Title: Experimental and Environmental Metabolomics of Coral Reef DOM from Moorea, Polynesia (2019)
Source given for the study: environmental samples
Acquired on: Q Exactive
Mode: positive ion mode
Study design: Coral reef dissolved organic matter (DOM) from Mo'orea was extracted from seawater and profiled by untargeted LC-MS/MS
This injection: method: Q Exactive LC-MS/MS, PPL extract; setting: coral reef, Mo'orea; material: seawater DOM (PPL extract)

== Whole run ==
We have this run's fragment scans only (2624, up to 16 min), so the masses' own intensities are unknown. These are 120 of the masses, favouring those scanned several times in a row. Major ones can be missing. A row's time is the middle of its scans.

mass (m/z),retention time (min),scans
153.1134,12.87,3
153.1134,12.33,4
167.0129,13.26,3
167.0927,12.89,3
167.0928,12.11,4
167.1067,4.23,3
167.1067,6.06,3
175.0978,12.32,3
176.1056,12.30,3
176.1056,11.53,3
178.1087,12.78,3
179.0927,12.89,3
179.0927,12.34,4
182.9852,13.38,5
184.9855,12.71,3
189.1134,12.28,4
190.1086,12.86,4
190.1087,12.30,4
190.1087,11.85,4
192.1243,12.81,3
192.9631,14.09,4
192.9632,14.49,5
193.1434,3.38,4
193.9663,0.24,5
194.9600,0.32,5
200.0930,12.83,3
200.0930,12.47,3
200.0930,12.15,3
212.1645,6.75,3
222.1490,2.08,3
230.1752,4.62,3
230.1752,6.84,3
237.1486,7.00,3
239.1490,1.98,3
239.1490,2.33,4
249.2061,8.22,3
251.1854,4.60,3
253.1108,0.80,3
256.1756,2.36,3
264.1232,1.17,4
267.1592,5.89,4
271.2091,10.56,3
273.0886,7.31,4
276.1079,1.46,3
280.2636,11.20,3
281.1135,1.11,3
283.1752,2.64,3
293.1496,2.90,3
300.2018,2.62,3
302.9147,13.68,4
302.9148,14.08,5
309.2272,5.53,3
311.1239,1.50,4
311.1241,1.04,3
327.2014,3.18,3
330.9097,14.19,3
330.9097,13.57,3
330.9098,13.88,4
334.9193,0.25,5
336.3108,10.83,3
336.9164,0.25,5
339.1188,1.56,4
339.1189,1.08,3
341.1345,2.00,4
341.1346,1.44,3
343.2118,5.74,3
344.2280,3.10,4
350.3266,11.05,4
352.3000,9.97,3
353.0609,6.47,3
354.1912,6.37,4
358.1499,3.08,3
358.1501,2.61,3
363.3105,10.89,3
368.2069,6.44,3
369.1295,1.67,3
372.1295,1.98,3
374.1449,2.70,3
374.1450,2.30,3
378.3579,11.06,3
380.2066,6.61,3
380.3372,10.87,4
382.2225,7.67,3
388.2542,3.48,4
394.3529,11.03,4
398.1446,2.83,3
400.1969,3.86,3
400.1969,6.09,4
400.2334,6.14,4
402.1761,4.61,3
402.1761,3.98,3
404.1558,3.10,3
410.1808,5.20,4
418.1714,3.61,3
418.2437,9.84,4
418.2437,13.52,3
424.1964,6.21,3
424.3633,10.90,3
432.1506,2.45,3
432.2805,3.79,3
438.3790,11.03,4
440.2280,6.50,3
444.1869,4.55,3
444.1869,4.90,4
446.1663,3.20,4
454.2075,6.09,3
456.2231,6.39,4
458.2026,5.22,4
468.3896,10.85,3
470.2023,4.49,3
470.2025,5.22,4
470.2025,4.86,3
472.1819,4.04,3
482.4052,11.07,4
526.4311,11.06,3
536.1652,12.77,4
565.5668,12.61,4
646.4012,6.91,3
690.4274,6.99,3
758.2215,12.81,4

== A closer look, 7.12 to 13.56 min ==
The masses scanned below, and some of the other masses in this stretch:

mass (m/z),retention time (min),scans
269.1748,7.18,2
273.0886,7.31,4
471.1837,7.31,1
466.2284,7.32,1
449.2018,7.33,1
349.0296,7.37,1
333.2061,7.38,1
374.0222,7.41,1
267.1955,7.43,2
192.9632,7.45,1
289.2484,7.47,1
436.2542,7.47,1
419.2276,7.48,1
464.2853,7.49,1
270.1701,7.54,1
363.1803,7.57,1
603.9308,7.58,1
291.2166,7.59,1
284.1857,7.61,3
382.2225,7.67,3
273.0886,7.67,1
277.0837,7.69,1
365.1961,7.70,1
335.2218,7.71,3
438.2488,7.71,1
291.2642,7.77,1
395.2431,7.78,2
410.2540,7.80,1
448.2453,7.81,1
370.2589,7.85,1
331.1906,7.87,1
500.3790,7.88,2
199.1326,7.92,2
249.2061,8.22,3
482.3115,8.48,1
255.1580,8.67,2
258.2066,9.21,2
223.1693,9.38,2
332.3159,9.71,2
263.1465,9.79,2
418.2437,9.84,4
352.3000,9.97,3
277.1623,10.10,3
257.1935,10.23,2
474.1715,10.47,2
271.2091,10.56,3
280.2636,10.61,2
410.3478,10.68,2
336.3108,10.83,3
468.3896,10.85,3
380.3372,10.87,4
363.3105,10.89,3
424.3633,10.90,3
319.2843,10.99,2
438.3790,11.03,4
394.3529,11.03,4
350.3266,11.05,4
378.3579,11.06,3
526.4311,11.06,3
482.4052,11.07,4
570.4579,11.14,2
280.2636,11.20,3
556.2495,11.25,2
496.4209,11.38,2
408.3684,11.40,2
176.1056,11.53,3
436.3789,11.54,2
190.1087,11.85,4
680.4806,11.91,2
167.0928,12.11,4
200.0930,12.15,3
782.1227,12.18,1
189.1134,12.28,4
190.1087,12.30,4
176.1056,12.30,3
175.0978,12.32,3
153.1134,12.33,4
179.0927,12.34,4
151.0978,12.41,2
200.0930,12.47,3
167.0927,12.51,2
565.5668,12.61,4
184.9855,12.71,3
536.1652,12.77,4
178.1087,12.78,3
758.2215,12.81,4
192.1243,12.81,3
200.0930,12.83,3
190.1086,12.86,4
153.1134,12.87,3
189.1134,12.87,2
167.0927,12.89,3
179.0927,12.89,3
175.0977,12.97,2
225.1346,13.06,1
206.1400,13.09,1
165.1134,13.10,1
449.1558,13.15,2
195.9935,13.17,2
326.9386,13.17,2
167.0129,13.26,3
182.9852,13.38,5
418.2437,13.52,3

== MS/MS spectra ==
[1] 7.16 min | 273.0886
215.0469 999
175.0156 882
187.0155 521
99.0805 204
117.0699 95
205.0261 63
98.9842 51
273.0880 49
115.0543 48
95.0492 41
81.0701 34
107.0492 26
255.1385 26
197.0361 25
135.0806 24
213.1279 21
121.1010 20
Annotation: Fragment formulas: 215.0469 C9H12O4P+, 175.0156 C6H8O4P+. Best ion formula, uncertain: C12H18O5P+.

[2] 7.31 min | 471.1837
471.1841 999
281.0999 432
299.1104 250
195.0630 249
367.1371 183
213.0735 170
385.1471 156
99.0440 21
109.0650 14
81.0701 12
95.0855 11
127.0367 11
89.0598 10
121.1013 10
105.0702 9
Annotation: Peaks explained: 299.1104 C12H20NaO7+, 281.0999 C12H18NaO6+, 195.0630 C8H12NaO4+. Likely CC(O)CC(=O)OC(C)CC(=O)OC(C)CC(=O)OC(C)CC(=O)OC(C)CC(=O)O (C20H32O11, [M+Na]+). Class: Carboxylic acids and derivatives.
Ranked candidates for C20H32O11 [M+Na]+: CC(O)CC(=O)OC(C)CC(=O)OC(C)CC(=O)OC(C)CC(=O)OC(C)CC(=O)O: 0.78; other: 0.22

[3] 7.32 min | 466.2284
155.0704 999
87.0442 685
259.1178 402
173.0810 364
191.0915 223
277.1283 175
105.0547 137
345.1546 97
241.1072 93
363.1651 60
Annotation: Elutes with scan 2, and together they fit one molecule, C20H32O11, as [M+Na]+ there and [M+NH4]+ here. Peaks explained: 155.0704 C8H11O3+, 87.0442 C4H7O2+. Likely CC(O)CC(=O)OC(C)CC(=O)OC(C)CC(=O)OC(C)CC(=O)OC(C)CC(=O)O (C20H32O11, [M+NH4]+).
Ranked candidates for C20H32O11 [M+NH4]+: CC(O)CC(=O)OC(C)CC(=O)OC(C)CC(=O)OC(C)CC(=O)OC(C)CC(=O)O: 0.74; other: 0.26

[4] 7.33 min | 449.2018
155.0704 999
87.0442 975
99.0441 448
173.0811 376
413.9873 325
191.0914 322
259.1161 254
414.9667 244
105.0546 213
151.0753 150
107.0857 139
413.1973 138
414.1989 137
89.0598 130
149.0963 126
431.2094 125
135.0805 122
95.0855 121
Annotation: Appears at about the same time as scan 2, and the two masses fit one molecule, C20H32O11, as [M+Na]+ there and [M+H]+ here. Assigned ions: 191.0914 C8H15O5+, 173.0811 C8H13O4+, 155.0704 C8H11O3+, 105.0546 C4H9O3+, 99.0441 C5H7O2+, 87.0442 C4H7O2+. [M+H]+ of C20H32O11; a weak lead is CC(O)CC(=O)OC(C)CC(=O)OC(C)CC(=O)OC(C)CC(=O)OC(C)CC(=O)O or something close to it. Class: Carboxylic acids and derivatives.
Ranked candidates: CC(O)CC(=O)OC(C)CC(=O)OC(C)CC(=O)OC(C)CC(=O)OC(C)CC(=O)O as [M+H]+: 0.27; CC(O)CC(=O)OCC(OC(=O)CC(C)O)C(COC(=O)CC(C)O)OC(=O)CC(C)O as [M+H-H2O]+: 0.04; other: 0.69

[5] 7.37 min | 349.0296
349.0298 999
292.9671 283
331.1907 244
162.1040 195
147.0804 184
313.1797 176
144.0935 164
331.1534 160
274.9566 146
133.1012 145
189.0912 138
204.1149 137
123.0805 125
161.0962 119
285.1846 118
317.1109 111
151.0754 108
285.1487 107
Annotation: Precursor loses C4H8 to 292.9671. Small ions: 133.1012 C10H13+, 123.0805 C8H11O+.

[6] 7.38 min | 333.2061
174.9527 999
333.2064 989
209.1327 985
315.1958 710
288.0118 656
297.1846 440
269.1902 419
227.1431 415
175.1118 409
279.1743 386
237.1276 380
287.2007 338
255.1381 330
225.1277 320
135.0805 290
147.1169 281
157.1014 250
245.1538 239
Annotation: Assigned ions: 315.1958 C20H27O3+, 297.1846 C20H25O2+, 269.1902 C19H25O+, 227.1431 C16H19O+. Ion formula C20H29O4+; adduct and structure open.

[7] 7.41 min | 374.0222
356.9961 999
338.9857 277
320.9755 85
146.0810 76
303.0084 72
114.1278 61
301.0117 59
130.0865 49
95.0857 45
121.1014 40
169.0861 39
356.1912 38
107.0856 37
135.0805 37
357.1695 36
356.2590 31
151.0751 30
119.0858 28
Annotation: Fragments: 356.9961 C15H12Cl3N2O2+, 338.9857 C15H10Cl3N2O+, 320.9755 C15H8Cl3N2+, 130.0865 C6H12NO2+, 95.0857 C7H11+. Best ion formula, uncertain: C15H15Cl3N3O2+.

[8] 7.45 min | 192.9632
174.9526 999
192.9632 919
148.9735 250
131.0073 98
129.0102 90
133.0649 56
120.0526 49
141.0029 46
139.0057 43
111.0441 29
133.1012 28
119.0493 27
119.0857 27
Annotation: Best ion formula, uncertain: C7H5Cl2O2+. What was isolated is the M+2 isotope of that ion.

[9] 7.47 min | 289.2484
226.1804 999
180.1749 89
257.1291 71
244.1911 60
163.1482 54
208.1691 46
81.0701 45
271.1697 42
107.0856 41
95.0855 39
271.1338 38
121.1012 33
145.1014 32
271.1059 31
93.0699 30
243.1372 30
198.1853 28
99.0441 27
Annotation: Fragment formulas: 244.1911 C13H26NO3+, 226.1804 C13H24NO2+, 180.1749 C12H22N+. Best ion formula, uncertain: C15H33N2O3+.

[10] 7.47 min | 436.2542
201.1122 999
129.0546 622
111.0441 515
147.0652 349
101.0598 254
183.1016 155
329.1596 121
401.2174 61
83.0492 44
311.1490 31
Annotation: Fragments: 201.1122 C10H17O4+, 129.0546 C6H9O3+, 111.0441 C6H7O2+. Tentatively (AA-BD)2 linear, O=C(O)CCCCC(=O)OCCCCOC(=O)CCCCC(=O)OCCCCO (C20H34O9, [M+NH4]+). Class: Hydroxy acids and derivatives.
Ranked candidates for C20H34O9 [M+NH4]+: (AA-BD)2 linear, O=C(O)CCCCC(=O)OCCCCOC(=O)CCCCC(=O)OCCCCO: 0.63; other: 0.37

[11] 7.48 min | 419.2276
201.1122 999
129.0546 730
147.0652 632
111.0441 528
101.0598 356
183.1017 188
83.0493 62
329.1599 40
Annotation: Comes out with scan 10, and together they fit one molecule, C20H34O9, as [M+NH4]+ there and [M+H]+ here. Fragments: 201.1122 C10H17O4+, 147.0652 C6H11O4+, 129.0546 C6H9O3+, 111.0441 C6H7O2+. Formula C20H34O9, ion [M+H]+. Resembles (AA-BD)2 linear (O=C(O)CCCCC(=O)OCCCCOC(=O)CCCCC(=O)OCCCCO) but not peak for peak; possibly an isomer.

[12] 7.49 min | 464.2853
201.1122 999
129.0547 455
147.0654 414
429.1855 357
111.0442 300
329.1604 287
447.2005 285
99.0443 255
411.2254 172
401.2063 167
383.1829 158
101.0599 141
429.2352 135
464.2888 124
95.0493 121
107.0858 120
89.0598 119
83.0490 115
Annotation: Assigned product ions: 201.1122 C10H17O4+, 147.0654 C6H11O4+, 129.0547 C6H9O3+, 111.0442 C6H7O2+, 101.0599 C5H9O2+, 99.0443 C5H7O2+. Ion C22H42NO9+, likely [M+NH4]+ of C22H38O9; structure open.

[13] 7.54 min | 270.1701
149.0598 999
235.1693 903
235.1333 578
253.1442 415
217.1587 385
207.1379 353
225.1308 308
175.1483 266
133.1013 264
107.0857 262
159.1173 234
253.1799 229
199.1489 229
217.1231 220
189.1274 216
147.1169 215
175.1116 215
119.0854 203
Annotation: Peaks explained: 253.1442 C14H21O4+, 235.1333 C14H19O3+, 207.1379 C13H19O2+. Ion C14H24NO4+, likely [M+NH4]+ of C14H20O4; structure open.

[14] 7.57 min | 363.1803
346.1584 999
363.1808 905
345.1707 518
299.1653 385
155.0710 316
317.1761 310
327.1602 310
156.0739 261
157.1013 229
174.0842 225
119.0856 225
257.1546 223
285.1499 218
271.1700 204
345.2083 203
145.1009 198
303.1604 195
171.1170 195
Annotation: Assigned product ions: 345.1707 C20H25O5+, 299.1653 C19H23O3+. Ion C20H27O6+, likely [M+H]+ of C20H26O6; structure open.

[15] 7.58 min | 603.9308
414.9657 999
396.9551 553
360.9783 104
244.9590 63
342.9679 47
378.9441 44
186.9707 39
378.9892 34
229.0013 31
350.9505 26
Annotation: Likely inorganic or metal-containing ion.

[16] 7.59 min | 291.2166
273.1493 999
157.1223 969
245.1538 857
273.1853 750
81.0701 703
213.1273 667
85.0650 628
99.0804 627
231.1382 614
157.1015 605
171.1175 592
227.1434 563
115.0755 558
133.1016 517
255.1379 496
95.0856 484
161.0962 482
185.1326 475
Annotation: Best ion formula, uncertain: C15H31O5+. This scan alone may not settle the call.

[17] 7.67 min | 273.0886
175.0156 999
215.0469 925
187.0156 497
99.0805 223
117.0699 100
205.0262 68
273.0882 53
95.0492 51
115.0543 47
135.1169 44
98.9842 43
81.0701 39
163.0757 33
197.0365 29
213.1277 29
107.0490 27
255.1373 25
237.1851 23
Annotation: Assigned product ions: 215.0469 C9H12O4P+, 205.0262 C7H10O5P+, 187.0156 C7H8O4P+, 175.0156 C6H8O4P+, 117.0699 C9H9+, 99.0805 C6H11O+. Best ion formula, uncertain: C12H18O5P+.

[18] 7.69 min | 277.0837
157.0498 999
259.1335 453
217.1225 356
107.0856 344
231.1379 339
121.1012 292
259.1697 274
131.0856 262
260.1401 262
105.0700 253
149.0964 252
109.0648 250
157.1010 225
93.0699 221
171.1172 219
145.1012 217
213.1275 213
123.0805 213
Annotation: Small ions: 157.0498 C7H9O4+, 131.0856 C10H11+, 121.1012 C9H13+, 107.0856 C8H11+, 105.0700 C8H9+.

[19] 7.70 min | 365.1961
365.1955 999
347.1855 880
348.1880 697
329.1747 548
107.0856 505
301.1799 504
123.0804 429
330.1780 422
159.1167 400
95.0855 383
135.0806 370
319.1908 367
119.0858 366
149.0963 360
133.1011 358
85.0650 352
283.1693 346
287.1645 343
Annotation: Assigned ions: 347.1855 C20H27O5+, 329.1747 C20H25O4+. Ion C20H29O6+, likely [M+H]+ of C20H28O6; structure open.

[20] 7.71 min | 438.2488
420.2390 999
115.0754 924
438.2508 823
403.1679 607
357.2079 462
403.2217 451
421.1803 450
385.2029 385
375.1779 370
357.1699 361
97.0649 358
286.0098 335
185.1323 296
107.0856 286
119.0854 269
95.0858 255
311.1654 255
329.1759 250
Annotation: Assigned product ions: 420.2390 C23H34NO6+, 115.0754 C6H11O2+. Best ion formula, uncertain: C23H36NO7+.

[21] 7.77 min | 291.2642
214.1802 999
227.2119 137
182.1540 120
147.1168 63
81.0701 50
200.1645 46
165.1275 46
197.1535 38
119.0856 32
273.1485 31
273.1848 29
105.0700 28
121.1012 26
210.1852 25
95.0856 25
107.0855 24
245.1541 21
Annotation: Ranked ion formulas (unconfirmed): C15H35N2O3+ 0.16. Small ions: 81.0701 C6H9+.

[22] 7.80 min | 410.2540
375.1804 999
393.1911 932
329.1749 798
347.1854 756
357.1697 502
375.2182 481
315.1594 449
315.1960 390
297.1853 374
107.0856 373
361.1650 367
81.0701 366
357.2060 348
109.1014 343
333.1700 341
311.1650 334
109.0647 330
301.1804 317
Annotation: Assigned ions: 347.1854 C20H27O5+, 329.1749 C20H25O4+, 315.1960 C20H27O3+, 315.1594 C19H23O4+. Ion C22H36NO6+, likely [M+NH4]+ of C22H32O6; structure open.

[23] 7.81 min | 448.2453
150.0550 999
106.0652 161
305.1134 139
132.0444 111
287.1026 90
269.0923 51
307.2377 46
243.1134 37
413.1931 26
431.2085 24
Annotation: Fragments: 305.1134 C15H17N2O5+, 150.0550 C8H8NO2+, 106.0652 C7H8N+. Best ion formula, uncertain: C23H34N3O6+.
Ranked candidates for C23H30N2O6 [M+NH4]+: O=C(Nc1ccc(Cc2ccc(NC(=O)OCCCCO)cc2)cc1)OCCCCO: 0.14; other: 0.86

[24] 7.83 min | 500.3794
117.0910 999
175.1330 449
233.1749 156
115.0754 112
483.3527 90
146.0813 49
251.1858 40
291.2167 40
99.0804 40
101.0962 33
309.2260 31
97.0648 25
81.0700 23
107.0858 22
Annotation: Assigned ions: 233.1749 C12H25O4+, 175.1330 C9H19O3+, 117.0910 C6H13O2+, 115.0754 C6H11O2+. Likely PPG (8), CC(O)COC(C)COC(C)COC(C)COC(C)COC(C)COC(C)COC(C)CO (C24H50O9, [M+NH4]+). Class: Organooxygen compounds.
Ranked candidates for C24H50O9 [M+NH4]+: PPG (8), CC(O)COC(C)COC(C)COC(C)COC(C)COC(C)COC(C)COC(C)CO: 0.76; OCCCOCCCOCCCOCCCOCCCOCCCOCCCOCCCO: 0.05; CC(O)COC(C)COC(C)COC(C)COCC(C)OCC(C)OCC(C)OCC(C)O: 0.04; other: 0.15

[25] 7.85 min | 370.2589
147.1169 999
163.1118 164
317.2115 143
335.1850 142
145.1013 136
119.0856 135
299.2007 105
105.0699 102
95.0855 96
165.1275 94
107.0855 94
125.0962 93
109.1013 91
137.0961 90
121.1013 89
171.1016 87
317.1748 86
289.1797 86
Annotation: Fragments: 317.2115 C20H29O3+, 299.2007 C20H27O2+, 163.1118 C11H15O+, 147.1169 C11H15+, 145.1013 C11H13+, 119.0856 C9H11+. Ion C20H36NO5+, likely [M+NH4]+ of C20H32O5; structure open.

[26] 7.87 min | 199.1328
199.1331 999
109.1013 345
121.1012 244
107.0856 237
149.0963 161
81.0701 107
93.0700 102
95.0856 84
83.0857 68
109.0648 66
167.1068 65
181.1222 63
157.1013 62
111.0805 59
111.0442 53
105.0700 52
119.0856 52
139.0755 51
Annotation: Fragment formulas: 149.0963 C10H13O+, 121.1012 C9H13+, 109.1013 C8H13+, 107.0856 C8H11+, 93.0700 C7H9+, 81.0701 C6H9+. Ion formula C11H19O3+; adduct and structure open.

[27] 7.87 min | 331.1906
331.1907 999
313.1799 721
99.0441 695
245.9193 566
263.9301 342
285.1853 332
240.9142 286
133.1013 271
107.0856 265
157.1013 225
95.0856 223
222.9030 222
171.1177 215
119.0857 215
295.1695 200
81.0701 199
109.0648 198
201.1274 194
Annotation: Assigned ions: 313.1799 C20H25O3+, 285.1853 C19H25O2+, 99.0441 C5H7O2+. Ion formula C20H27O4+; adduct and structure open.

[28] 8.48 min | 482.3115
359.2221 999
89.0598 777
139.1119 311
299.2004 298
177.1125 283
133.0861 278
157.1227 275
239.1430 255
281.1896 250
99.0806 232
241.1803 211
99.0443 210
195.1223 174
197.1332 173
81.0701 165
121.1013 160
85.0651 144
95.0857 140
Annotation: Fragments: 239.1430 C17H19O+, 157.1227 C9H17O2+, 139.1119 C9H15O+. Ion C26H44NO7+, likely [M+NH4]+ of C26H40O7; structure open.

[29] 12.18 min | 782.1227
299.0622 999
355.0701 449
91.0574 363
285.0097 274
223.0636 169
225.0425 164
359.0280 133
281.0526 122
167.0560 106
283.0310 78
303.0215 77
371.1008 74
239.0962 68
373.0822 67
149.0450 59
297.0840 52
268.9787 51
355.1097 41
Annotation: Small ions: 167.0560 C6H7N4O2+, 149.0450 C5H9O5+.

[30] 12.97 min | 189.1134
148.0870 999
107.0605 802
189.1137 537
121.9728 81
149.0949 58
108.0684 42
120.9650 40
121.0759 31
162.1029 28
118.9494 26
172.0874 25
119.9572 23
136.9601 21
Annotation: Fragments: 148.0870 C8H10N3+, 107.0605 C6H7N2+. Ion formula C10H13N4+; adduct and structure open.

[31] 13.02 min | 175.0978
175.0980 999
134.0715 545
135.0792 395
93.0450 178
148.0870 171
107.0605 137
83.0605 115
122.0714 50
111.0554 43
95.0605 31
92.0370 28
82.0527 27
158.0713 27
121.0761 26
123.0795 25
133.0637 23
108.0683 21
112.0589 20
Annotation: Assigned product ions: 148.0870 C8H10N3+, 134.0715 C7H8N3+, 107.0605 C6H7N2+, 93.0450 C5H5N2+. Ion formula C9H11N4+; adduct and structure open.

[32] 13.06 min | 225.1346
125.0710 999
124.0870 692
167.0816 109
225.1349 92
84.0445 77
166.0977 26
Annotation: Ion formula C10H17N4O2+; adduct and structure open. This ion alone may not settle the call.

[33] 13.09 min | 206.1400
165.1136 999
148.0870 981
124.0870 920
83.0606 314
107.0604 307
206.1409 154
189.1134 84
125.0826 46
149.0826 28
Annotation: Peaks explained: 189.1134 C10H13N4+, 165.1136 C8H13N4+, 148.0870 C8H10N3+, 124.0870 C6H10N3+, 107.0604 C6H7N2+, 83.0606 C4H7N2+. Ion formula C10H16N5+; adduct and structure open.

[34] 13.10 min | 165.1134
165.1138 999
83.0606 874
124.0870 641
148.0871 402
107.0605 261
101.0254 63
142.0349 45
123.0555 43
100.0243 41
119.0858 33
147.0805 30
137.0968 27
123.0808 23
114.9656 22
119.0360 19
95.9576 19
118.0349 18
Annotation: Peaks explained: 124.0870 C6H10N3+, 83.0606 C4H7N2+. Ion formula C8H13N4+; adduct and structure open.

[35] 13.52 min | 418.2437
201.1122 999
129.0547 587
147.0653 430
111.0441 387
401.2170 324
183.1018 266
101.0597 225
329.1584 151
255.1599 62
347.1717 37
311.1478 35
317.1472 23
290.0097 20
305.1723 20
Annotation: Assigned ions: 401.2170 C20H33O8+, 201.1122 C10H17O4+, 183.1018 C10H15O3+, 147.0653 C6H11O4+, 129.0547 C6H9O3+, 111.0441 C6H7O2+. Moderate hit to (AA-BD)2 cylic, O=C1CCCCC(=O)OCCCCOC(=O)CCCCC(=O)OCCCCO1; C20H32O8 as [M+NH4]+. The formula is firmer than the structure.

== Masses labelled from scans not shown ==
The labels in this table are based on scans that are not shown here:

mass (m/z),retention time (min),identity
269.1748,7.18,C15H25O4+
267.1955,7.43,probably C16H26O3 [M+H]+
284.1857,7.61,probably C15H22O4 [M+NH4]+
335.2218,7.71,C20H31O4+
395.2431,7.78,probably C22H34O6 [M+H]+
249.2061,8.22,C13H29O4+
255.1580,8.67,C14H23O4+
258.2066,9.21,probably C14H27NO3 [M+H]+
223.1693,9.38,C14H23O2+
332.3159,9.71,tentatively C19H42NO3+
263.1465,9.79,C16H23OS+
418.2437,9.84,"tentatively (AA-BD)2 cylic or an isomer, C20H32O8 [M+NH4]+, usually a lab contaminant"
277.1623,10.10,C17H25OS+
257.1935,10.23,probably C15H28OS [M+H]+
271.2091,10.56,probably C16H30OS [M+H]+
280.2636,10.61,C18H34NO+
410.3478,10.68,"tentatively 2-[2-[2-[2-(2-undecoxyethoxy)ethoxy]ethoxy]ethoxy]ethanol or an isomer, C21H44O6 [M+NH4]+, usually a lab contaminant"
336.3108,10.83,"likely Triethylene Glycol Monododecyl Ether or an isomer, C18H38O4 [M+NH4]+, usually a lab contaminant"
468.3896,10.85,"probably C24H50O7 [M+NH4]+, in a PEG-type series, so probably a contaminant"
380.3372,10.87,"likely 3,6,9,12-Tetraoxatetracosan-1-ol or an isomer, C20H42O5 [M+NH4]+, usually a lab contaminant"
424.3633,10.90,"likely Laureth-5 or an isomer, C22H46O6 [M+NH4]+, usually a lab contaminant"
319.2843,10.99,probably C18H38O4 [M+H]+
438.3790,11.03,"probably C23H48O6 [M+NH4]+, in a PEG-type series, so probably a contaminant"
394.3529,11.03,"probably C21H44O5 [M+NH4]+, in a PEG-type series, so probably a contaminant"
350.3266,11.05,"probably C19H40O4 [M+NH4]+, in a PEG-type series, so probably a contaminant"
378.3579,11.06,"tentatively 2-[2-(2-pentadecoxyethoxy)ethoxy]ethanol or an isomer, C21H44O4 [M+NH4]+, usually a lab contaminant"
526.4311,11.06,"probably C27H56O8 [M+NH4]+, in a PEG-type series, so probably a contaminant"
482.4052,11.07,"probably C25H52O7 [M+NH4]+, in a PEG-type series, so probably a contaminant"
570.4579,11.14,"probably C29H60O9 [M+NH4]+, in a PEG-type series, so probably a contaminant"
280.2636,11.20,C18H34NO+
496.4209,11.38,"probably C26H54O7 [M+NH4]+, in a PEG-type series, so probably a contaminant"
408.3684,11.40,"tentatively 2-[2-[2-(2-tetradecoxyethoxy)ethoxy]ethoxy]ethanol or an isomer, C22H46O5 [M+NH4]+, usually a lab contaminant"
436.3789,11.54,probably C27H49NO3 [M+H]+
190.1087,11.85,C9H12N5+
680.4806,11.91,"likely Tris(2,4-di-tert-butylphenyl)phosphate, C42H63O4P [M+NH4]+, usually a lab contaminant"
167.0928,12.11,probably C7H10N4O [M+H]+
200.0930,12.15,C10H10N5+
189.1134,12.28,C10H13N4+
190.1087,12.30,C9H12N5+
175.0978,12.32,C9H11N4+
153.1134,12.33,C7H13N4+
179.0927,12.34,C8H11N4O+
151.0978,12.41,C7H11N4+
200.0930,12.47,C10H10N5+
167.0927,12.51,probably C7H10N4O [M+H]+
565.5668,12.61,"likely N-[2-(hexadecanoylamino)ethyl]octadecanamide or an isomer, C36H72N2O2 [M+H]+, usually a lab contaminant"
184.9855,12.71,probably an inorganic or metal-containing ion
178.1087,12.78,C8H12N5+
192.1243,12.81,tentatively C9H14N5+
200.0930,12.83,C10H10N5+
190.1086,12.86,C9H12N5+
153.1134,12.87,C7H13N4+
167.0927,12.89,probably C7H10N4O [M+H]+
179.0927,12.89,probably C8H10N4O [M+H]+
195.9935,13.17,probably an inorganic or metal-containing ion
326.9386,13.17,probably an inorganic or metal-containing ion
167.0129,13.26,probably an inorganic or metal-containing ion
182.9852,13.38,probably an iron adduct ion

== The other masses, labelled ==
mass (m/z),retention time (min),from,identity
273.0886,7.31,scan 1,tentatively C12H18O5P+
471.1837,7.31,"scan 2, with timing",probably [M+Na]+ of the molecule that gives 466.2284 (C20H32O11)
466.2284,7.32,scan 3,"likely CC(O)CC(=O)OC(C)CC(=O)OC(C)CC(=O)OC(C)CC(=O)OC(C)CC(=O)O, C20H32O11 [M+NH4]+"
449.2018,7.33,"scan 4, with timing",probably [M+H]+ of the molecule that gives 466.2284 (C20H32O11)
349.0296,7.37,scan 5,unknown
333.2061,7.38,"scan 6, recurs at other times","C20H29O4+ (perhaps background, or a peak's tail)"
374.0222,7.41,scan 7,tentatively C15H15Cl3N3O2+
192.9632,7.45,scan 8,perhaps an isotope peak of C7H5Cl2O2+
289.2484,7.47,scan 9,tentatively C15H33N2O3+
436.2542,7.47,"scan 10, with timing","probably [M+NH4]+ of the molecule that gives 419.2276 (tentatively (AA-BD)2 linear or an isomer), usually a lab contaminant"
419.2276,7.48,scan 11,"tentatively (AA-BD)2 linear or an isomer, C20H34O9 [M+H]+, usually a lab contaminant"
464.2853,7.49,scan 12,probably C22H38O9 [M+NH4]+
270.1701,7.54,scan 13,probably C14H20O4 [M+NH4]+
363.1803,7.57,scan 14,probably C20H26O6 [M+H]+
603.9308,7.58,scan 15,probably an inorganic or metal-containing ion
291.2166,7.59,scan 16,tentatively C15H31O5+
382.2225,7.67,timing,probably [M+NH4]+ of the molecule that gives 365.1961 (C20H28O6)
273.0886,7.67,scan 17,tentatively C12H18O5P+
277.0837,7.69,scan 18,unknown
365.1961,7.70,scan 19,probably C20H28O6 [M+H]+
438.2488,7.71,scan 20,tentatively C23H36NO7+
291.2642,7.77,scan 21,unknown
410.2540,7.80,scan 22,probably C22H32O6 [M+NH4]+
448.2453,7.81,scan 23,tentatively C23H34N3O6+
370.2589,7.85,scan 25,probably C20H32O5 [M+NH4]+
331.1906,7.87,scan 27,C20H27O4+
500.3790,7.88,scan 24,"likely PPG (8), C24H50O9 [M+NH4]+, usually a lab contaminant"
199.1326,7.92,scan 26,C11H19O3+
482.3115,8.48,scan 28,probably C26H40O7 [M+NH4]+
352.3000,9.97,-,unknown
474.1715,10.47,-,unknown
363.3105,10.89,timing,"probably [M+H]+ of the molecule that gives 380.3372 (likely 3,6,9,12-Tetraoxatetracosan-1-ol or an isomer), usually a lab contaminant"
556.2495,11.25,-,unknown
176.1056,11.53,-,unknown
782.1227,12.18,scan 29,unknown
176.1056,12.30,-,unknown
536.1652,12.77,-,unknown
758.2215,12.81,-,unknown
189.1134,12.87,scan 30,C10H13N4+
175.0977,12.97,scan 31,C9H11N4+
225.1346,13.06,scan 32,probably C10H17N4O2+
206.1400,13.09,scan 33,C10H16N5+
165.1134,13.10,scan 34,C8H13N4+
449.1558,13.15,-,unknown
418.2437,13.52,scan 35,"tentatively (AA-BD)2 cylic or an isomer, C20H32O8 [M+NH4]+, usually a lab contaminant"

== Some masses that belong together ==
- At 7.32 min, 3 masses probably come from one molecule, likely CC(O)CC(=O)OC(C)CC(=O)OC(C)CC(=O)OC(C)CC(=O)OC(C)CC(=O)O (C20H32O11): 466.2284 [M+NH4]+, 449.2018 [M+H]+ and 471.1837 [M+Na]+.
- At 7.48 min, 2 masses probably come from one molecule, tentatively (AA-BD)2 linear or an isomer (C20H34O9), usually a lab contaminant: 419.2276 [M+H]+ and 436.2542 [M+NH4]+.
- At 7.70 min, 2 masses probably come from one molecule, C20H28O6: 365.1961 [M+H]+ and 382.2225 [M+NH4]+.
- At 10.87 min, 2 masses probably come from one molecule, likely 3,6,9,12-Tetraoxatetracosan-1-ol or an isomer (C20H42O5), usually a lab contaminant: 380.3372 [M+NH4]+ and 363.3105 [M+H]+.